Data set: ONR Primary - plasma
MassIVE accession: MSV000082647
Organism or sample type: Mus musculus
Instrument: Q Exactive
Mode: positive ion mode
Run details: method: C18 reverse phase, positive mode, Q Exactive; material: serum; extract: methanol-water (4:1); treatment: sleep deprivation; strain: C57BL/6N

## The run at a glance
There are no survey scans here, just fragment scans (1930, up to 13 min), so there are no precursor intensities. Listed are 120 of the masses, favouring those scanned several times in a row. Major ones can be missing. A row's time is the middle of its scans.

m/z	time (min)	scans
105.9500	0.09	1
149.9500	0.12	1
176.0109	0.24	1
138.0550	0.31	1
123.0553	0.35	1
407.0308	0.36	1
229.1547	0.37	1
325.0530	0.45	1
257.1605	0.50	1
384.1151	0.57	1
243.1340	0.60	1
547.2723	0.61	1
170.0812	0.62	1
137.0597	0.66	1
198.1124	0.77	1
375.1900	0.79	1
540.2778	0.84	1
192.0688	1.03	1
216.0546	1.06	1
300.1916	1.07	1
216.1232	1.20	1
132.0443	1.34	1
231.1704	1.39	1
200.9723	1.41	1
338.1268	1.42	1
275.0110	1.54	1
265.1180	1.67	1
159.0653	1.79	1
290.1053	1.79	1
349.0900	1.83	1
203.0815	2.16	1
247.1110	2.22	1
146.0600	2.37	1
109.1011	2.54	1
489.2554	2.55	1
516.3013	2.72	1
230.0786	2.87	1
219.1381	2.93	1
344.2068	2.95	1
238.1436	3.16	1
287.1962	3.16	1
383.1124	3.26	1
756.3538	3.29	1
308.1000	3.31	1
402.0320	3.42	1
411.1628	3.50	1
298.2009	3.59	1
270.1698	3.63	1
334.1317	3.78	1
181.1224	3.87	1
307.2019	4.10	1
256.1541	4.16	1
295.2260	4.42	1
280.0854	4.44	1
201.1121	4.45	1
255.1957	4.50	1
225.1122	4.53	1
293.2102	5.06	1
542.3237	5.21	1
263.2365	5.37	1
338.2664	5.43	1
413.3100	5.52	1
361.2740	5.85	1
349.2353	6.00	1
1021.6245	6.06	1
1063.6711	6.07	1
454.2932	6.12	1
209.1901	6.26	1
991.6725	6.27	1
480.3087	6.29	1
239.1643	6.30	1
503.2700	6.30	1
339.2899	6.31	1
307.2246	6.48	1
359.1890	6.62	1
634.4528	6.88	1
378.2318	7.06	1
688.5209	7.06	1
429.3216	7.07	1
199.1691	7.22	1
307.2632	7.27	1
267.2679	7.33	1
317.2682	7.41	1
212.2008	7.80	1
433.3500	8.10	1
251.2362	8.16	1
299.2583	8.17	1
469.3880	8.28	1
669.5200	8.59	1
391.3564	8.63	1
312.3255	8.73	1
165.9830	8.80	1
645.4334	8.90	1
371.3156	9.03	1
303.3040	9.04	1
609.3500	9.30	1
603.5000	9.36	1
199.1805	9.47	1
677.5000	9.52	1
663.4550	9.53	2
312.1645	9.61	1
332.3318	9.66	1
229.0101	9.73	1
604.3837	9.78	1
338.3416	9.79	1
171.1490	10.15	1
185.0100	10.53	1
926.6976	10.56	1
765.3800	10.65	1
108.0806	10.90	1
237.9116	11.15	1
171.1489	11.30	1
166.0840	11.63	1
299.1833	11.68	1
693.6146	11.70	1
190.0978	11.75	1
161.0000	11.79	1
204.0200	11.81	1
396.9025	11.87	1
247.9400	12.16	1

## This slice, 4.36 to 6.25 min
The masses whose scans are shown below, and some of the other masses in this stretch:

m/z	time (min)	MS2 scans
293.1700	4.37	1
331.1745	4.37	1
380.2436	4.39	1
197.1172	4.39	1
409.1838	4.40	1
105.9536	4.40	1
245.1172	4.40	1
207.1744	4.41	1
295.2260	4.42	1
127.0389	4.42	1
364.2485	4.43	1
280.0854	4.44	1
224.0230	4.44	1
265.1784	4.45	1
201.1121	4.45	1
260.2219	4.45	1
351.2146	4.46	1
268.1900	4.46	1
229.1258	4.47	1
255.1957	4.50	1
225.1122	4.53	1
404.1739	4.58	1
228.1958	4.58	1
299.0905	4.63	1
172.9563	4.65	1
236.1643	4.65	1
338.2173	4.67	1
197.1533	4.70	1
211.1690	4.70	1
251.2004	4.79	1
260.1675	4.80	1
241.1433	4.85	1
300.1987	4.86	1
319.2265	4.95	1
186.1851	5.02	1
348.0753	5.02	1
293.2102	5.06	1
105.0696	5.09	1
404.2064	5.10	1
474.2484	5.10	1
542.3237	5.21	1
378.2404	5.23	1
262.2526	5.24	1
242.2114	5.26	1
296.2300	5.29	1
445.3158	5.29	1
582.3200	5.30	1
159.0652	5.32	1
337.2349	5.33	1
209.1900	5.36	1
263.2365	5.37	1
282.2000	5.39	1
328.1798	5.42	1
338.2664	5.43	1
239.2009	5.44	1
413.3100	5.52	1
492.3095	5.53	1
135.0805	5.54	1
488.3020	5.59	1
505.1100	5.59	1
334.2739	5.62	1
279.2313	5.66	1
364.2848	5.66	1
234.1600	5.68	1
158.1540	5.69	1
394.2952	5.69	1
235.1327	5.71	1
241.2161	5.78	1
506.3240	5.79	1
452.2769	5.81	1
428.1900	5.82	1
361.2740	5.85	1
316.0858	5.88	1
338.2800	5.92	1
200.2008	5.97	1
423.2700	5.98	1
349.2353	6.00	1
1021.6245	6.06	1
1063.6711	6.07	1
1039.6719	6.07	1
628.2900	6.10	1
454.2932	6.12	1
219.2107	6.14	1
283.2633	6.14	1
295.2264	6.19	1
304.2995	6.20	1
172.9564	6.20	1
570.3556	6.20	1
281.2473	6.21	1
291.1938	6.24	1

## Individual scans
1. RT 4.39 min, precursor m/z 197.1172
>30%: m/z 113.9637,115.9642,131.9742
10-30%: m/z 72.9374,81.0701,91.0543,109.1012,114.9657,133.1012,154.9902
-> Tentative composition C11H17O3+. The call may need more than this one scan. Much of the strong signal is not assigned to this ion.

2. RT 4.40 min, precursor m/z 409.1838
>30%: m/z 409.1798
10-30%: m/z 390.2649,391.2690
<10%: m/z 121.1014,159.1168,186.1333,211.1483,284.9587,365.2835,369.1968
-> Low-mass fragments fit 159.1168 C12H15+, 121.1014 C9H13+. No confident formula. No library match.

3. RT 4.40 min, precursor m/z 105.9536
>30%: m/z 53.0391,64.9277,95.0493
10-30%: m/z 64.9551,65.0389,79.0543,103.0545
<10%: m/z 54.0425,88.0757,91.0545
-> Reads as inorganic or metal-containing ion. A better scan would help confirm this.

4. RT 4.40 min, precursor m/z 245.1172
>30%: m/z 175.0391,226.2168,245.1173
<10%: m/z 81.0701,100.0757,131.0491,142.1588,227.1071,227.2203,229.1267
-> The ion is C15H17O3+.

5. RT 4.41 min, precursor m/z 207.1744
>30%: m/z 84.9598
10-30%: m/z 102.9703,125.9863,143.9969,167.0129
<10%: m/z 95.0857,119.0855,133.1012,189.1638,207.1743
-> The ion is C14H23O+. Much of the strong signal is not assigned to this ion.

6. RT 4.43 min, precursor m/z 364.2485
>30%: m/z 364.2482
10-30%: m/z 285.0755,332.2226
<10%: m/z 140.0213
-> Tentative composition C21H34NO4+.
Structure candidates for C21H33NO4 [M+H]+, most likely first:
  COCC1CCCN1CC1C(=O)OC2CC3(C)CCCC4(CO4)C3CC21: 8%
  COC(=O)C(C)C(CCO)c1noc(C2CC(CC(C)C)C2)c1C1CC1: 4%
  none of these: 88%
Peak assignments:
  m/z 332.2226 C20H30NO3+
  m/z 364.2482 precursor

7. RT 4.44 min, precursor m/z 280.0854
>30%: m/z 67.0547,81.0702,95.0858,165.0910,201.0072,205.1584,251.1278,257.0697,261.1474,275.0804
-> Low-mass fragments fit 95.0858 C7H11+, 81.0702 C6H9+, 67.0547 C5H7+. No confident formula. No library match.

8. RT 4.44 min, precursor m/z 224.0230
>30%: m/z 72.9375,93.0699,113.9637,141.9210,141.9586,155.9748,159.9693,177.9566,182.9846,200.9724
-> Reads as inorganic or metal-containing ion.

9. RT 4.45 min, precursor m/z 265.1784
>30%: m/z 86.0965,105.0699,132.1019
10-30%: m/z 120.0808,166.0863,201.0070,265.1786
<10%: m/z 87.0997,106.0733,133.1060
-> Low-mass fragments fit 105.0699 C8H9+, 86.0965 C5H12N+. No confident formula. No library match.

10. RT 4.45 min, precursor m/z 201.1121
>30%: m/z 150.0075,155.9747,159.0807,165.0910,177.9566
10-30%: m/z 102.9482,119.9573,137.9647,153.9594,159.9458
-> Tentative composition C10H17O4+. A better scan would help confirm this. Much of the strong signal is not assigned to this ion.

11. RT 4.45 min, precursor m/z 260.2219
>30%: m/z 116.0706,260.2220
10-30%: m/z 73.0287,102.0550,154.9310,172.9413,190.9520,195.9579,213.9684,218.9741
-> Tentatively CCCCCCCCCCNC(C(=O)O)C(C)O or a related isomer (C14H29NO3, [M+H]+).

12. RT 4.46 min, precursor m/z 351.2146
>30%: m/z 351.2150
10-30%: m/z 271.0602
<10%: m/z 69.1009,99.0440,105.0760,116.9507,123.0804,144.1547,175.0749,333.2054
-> Losses from the precursor: H2O to 333.2054. Low-mass fragments fit 123.0804 C8H11O+, 99.0440 C5H7O2+. No confident formula. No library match.

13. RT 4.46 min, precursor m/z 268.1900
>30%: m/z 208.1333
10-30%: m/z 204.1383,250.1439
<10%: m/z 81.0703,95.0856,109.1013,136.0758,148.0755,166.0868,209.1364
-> C15H26NO3+; most likely C15H25NO3 as [M+H]+. No structure assigned.
Peak assignments:
  m/z 204.1383 C13H18NO+
  m/z 208.1333 C12H18NO2+

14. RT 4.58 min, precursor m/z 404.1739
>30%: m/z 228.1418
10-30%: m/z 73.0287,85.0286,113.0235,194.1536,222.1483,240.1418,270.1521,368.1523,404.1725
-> Losses from the precursor: 2 H2O to 368.1523, C6H8O6 to 228.1418. Tentative formulas, best first: C18H30NO7S+ 0.87. If right, neutral C18H29NO7S, [M+H]+. If C18H30NO7S+: fragment formulas: 368.1523 C18H26NO5S+, 270.1521 C14H24NO2S+, 240.1418 C13H22NOS+, 228.1418 C12H22NOS+, 222.1483 C13H20NO2+, 194.1536 C12H20NO+, 113.0235 C5H5O3+, 85.0286 C4H5O2+, 73.0287 C3H5O2+. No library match.

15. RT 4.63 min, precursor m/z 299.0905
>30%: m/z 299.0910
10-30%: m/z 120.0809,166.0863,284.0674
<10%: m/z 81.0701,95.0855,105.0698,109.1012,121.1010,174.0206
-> Low-mass fragments fit 121.1010 C9H13+, 120.0809 C8H10N+, 109.1012 C8H13+, 105.0698 C8H9+, 95.0855 C7H11+, 81.0701 C6H9+. No confident formula. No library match.

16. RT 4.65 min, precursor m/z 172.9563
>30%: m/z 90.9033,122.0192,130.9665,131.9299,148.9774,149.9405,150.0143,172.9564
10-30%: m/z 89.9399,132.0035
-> Reads as inorganic or metal-containing ion.

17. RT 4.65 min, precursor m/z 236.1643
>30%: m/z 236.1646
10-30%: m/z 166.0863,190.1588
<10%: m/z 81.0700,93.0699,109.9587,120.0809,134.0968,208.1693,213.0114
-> C14H22NO2+; most likely C14H21NO2 as [M+H]+. No structure assigned.
Peak assignments:
  m/z 81.0700 C6H9+
  m/z 93.0699 C7H9+
  m/z 120.0809 C8H10N+
  m/z 134.0968 C9H12N+
  m/z 166.0863 C9H12NO2+
  m/z 190.1588 C13H20N+
  m/z 208.1693 C13H22NO+
  m/z 236.1646 precursor

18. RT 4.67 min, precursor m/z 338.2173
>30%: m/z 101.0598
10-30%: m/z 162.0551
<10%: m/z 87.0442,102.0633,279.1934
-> Tentative composition C15H32NO7+.
Structure candidates for C15H28O7 [M+NH4]+, most likely first:
  2-[2-[2-(2-acetyloxypropoxy)propoxy]propoxy]ethyl acetate, CC(=O)OCCOCC(C)OCC(C)OCC(C)OC(C)=O: 15%
  none of these: 85%
Peak assignments:
  m/z 87.0442 C4H7O2+
  m/z 101.0598 C5H9O2+
  m/z 162.0551 C9H8NO2+

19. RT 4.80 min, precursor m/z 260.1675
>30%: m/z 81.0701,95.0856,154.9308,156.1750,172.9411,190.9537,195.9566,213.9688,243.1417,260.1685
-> Losses from the precursor: NH3 to 243.1417. Low-mass fragments fit 156.1750 C10H22N+, 95.0856 C7H11+, 81.0701 C6H9+. No confident formula. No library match.

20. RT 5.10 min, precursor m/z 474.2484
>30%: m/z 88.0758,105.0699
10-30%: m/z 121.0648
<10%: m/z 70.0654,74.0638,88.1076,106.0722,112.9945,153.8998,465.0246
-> Tentative formulas, best first: C26H36NO7+ 0.62. If C26H36NO7+: assigned ions: 121.0648 C8H9O+, 105.0699 C8H9+. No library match.

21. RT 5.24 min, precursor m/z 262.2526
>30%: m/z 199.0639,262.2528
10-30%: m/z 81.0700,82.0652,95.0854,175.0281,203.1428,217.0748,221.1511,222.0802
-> The ion is C18H32N+. Another ion of the same compound would help confirm this.

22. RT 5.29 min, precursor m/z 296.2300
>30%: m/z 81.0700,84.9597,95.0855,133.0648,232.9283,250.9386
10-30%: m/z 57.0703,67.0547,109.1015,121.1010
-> Tentative composition C18H31O3+. What was isolated is the M+1 isotope of that ion.

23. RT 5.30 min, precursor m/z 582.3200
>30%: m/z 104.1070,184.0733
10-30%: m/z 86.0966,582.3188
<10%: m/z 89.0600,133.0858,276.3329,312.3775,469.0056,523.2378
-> Tentative composition C30H49NO8P+. Class: Glycerophospholipids.
Peak assignments:
  m/z 86.0966 C5H12N+
  m/z 104.1070 C5H14NO+
  m/z 184.0733 C5H15NO4P+
  m/z 582.3188 precursor

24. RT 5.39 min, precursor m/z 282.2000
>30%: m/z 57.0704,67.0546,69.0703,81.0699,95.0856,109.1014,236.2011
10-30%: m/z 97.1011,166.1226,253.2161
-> Low-mass fragments fit 109.1014 C8H13+, 97.1011 C7H13+, 95.0856 C7H11+, 81.0699 C6H9+, 69.0703 C5H9+, 67.0546 C5H7+, 57.0704 C4H9+. No confident formula. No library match.

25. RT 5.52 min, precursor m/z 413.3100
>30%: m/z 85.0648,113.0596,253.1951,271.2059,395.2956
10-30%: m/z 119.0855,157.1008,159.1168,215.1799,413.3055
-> Low-mass fragments fit 159.1168 C12H15+, 157.1008 C12H13+, 119.0855 C9H11+, 113.0596 C6H9O2+, 85.0648 C5H9O+. No confident formula. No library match.

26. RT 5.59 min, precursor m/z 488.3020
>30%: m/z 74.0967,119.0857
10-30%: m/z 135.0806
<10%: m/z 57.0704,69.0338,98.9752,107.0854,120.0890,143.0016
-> Low-mass fragments fit 135.0806 C9H11O+, 119.0857 C9H11+, 74.0967 C4H12N+, 57.0704 C4H9+. No confident formula. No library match.

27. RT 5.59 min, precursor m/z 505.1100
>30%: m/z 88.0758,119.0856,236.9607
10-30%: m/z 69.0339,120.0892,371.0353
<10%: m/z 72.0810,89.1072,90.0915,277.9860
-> Low-mass fragments fit 119.0856 C9H11+, 90.0915 C4H12NO+, 89.1072 C4H13N2+, 88.0758 C4H10NO+, 72.0810 C4H10N+, 69.0339 C4H5O+. No confident formula. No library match.

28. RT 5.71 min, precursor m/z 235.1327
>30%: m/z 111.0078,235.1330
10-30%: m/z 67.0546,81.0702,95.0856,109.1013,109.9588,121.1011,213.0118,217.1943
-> C14H19O3+; most likely C14H18O3 as [M+H]+. No structure assigned.
Structure candidates, most likely first:
  CCCCCC=CC=Cc1cc(O)cc(=O)o1 as [M+H]+ (in silico): 18%
  4-hydroxy-6-(2-oxononyl)pyran-2-one, CCCCCCCC(=O)Cc1cc(O)cc(=O)o1 as [M+H-H2O]+: 5%
  6-(1,3-dicyclopropylpropan-2-yl)-4-hydroxypyran-2-one, O=c1cc(O)cc(C(CC2CC2)CC2CC2)o1 as [M+H]+: 5%
  CC(c1cc(O)cc(=O)o1)C1(CC2CC2)CC1 as [M+H]+: 4%
  none of these: 68%
Peak assignments:
  m/z 67.0546 C5H7+
  m/z 81.0702 C6H9+
  m/z 95.0856 C7H11+
  m/z 109.1013 C8H13+
  m/z 111.0078 C5H3O3+
  m/z 121.1011 C9H13+
  m/z 235.1330 precursor

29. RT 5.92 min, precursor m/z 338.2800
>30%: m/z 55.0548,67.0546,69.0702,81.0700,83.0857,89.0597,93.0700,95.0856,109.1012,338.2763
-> Low-mass fragments fit 109.1012 C8H13+, 95.0856 C7H11+, 93.0700 C7H9+, 89.0597 C4H9O2+, 83.0857 C6H11+, 81.0700 C6H9+, 69.0702 C5H9+, 67.0546 C5H7+, 55.0548 C4H7+. No confident formula. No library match.

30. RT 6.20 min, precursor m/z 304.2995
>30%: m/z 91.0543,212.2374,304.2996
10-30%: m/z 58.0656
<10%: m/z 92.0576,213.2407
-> [M]+ of C21H38N: Benzododecinium, CCCCCCCCCCCC[N+](C)(C)Cc1ccccc1, or an isomer much like it. Class: Benzene and substituted derivatives.
Peak assignments:
  m/z 58.0656 C3H8N+
  m/z 91.0543 C7H7+
  m/z 212.2374 C14H30N+
  m/z 304.2996 precursor

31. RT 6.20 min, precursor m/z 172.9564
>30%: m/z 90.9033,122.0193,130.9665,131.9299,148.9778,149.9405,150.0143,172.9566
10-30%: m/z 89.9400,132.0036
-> Reads as inorganic or metal-containing ion.

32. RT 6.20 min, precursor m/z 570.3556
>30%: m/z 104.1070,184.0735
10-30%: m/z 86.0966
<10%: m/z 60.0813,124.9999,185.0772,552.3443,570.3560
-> [M+H]+ of LPC 22:5, C30H52NO7P (rule-based lipid annotation).
Peak assignments:
  m/z 60.0813 C3H10N+
  m/z 86.0966 C5H12N+
  m/z 104.1070 C5H14NO+
  m/z 124.9999 C2H6O4P+
  m/z 184.0735 C5H15NO4P+
  m/z 570.3560 precursor

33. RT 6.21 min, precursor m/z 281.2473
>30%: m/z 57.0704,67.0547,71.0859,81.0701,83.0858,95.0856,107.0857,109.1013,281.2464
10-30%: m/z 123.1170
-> The ion is C18H33O2+.
Structure candidates for C18H32O2 [M+H]+, most likely first:
  octadec-9-ene-2,5-dione, CCCCCCCCC=CCCCC(=O)CCC(C)=O: 6%
  none of these: 94%
Peak assignments:
  m/z 57.0704 C4H9+
  m/z 67.0547 C5H7+
  m/z 71.0859 C5H11+
  m/z 81.0701 C6H9+
  m/z 83.0858 C6H11+
  m/z 95.0856 C7H11+
  m/z 107.0857 C8H11+
  m/z 109.1013 C8H13+
  m/z 123.1170 C9H15+
  m/z 281.2464 precursor

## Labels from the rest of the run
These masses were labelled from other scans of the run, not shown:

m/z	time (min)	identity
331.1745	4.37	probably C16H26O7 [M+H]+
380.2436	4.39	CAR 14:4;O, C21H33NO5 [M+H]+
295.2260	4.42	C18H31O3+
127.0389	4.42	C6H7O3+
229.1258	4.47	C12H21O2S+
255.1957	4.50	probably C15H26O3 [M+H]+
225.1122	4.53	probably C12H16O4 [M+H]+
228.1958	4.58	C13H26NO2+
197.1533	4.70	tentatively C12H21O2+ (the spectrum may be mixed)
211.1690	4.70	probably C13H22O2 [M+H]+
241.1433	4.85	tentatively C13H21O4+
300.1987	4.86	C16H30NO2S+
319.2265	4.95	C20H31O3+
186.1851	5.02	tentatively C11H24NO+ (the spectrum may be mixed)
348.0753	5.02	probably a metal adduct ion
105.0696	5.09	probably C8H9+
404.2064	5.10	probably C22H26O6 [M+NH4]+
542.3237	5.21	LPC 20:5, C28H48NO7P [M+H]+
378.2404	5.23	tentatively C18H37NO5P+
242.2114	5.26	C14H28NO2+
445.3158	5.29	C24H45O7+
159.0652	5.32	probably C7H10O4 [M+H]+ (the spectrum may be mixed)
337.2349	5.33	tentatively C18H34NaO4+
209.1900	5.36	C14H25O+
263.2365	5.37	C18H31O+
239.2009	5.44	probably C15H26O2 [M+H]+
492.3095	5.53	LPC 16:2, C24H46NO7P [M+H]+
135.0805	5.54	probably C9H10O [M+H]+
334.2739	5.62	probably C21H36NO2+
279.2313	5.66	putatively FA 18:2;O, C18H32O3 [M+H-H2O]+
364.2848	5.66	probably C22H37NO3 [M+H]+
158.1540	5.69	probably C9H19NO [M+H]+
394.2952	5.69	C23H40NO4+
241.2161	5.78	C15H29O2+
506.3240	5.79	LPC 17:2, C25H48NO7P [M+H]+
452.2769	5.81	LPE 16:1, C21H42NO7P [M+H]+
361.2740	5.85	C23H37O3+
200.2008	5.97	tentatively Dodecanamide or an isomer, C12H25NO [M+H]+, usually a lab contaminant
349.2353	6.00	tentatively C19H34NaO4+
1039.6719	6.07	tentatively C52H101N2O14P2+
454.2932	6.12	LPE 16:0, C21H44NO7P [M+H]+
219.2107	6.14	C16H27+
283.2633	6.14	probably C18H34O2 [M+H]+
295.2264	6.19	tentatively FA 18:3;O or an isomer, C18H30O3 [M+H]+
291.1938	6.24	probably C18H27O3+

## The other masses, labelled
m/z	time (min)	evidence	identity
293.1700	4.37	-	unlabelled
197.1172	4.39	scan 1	tentatively C11H17O3+ (the spectrum may be mixed)
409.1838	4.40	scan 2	unlabelled
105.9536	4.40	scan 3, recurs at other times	probably an inorganic or metal-containing ion (perhaps background, or a peak's tail)
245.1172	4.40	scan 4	probably C15H17O3+
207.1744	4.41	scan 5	probably C14H23O+ (the spectrum may be mixed)
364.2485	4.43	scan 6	tentatively C21H34NO4+
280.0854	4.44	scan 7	unlabelled
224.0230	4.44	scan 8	probably an inorganic or metal-containing ion
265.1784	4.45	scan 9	unlabelled
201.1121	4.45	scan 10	tentatively C10H17O4+ (the spectrum may be mixed)
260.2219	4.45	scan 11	tentatively CCCCCCCCCCNC(C(=O)O)C(C)O or an isomer, C14H29NO3 [M+H]+
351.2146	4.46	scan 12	unlabelled
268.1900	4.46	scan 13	probably C15H25NO3 [M+H]+
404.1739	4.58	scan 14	unlabelled
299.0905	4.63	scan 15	unlabelled
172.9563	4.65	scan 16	probably an inorganic or metal-containing ion
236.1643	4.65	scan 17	probably C14H21NO2 [M+H]+
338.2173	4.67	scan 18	tentatively C15H32NO7+
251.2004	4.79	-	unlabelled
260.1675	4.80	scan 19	unlabelled
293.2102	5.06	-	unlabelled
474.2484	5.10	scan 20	unlabelled
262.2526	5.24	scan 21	probably C18H32N+
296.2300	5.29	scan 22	perhaps an isotope peak of C18H31O3+
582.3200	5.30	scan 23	tentatively C30H49NO8P+
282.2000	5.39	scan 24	unlabelled
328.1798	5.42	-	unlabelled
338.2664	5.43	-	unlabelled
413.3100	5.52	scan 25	unlabelled
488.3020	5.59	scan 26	unlabelled
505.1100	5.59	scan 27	unlabelled
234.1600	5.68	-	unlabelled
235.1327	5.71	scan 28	probably C14H18O3 [M+H]+
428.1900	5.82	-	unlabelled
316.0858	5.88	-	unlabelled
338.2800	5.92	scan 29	unlabelled
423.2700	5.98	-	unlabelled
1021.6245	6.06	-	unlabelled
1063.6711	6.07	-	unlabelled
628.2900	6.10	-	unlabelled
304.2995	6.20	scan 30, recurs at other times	Benzododecinium or an isomer, C21H38N [M]+, usually a lab contaminant (perhaps background, or a peak's tail)
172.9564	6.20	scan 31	probably an inorganic or metal-containing ion
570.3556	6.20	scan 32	LPC 22:5, C30H52NO7P [M+H]+
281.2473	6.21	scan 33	C18H33O2+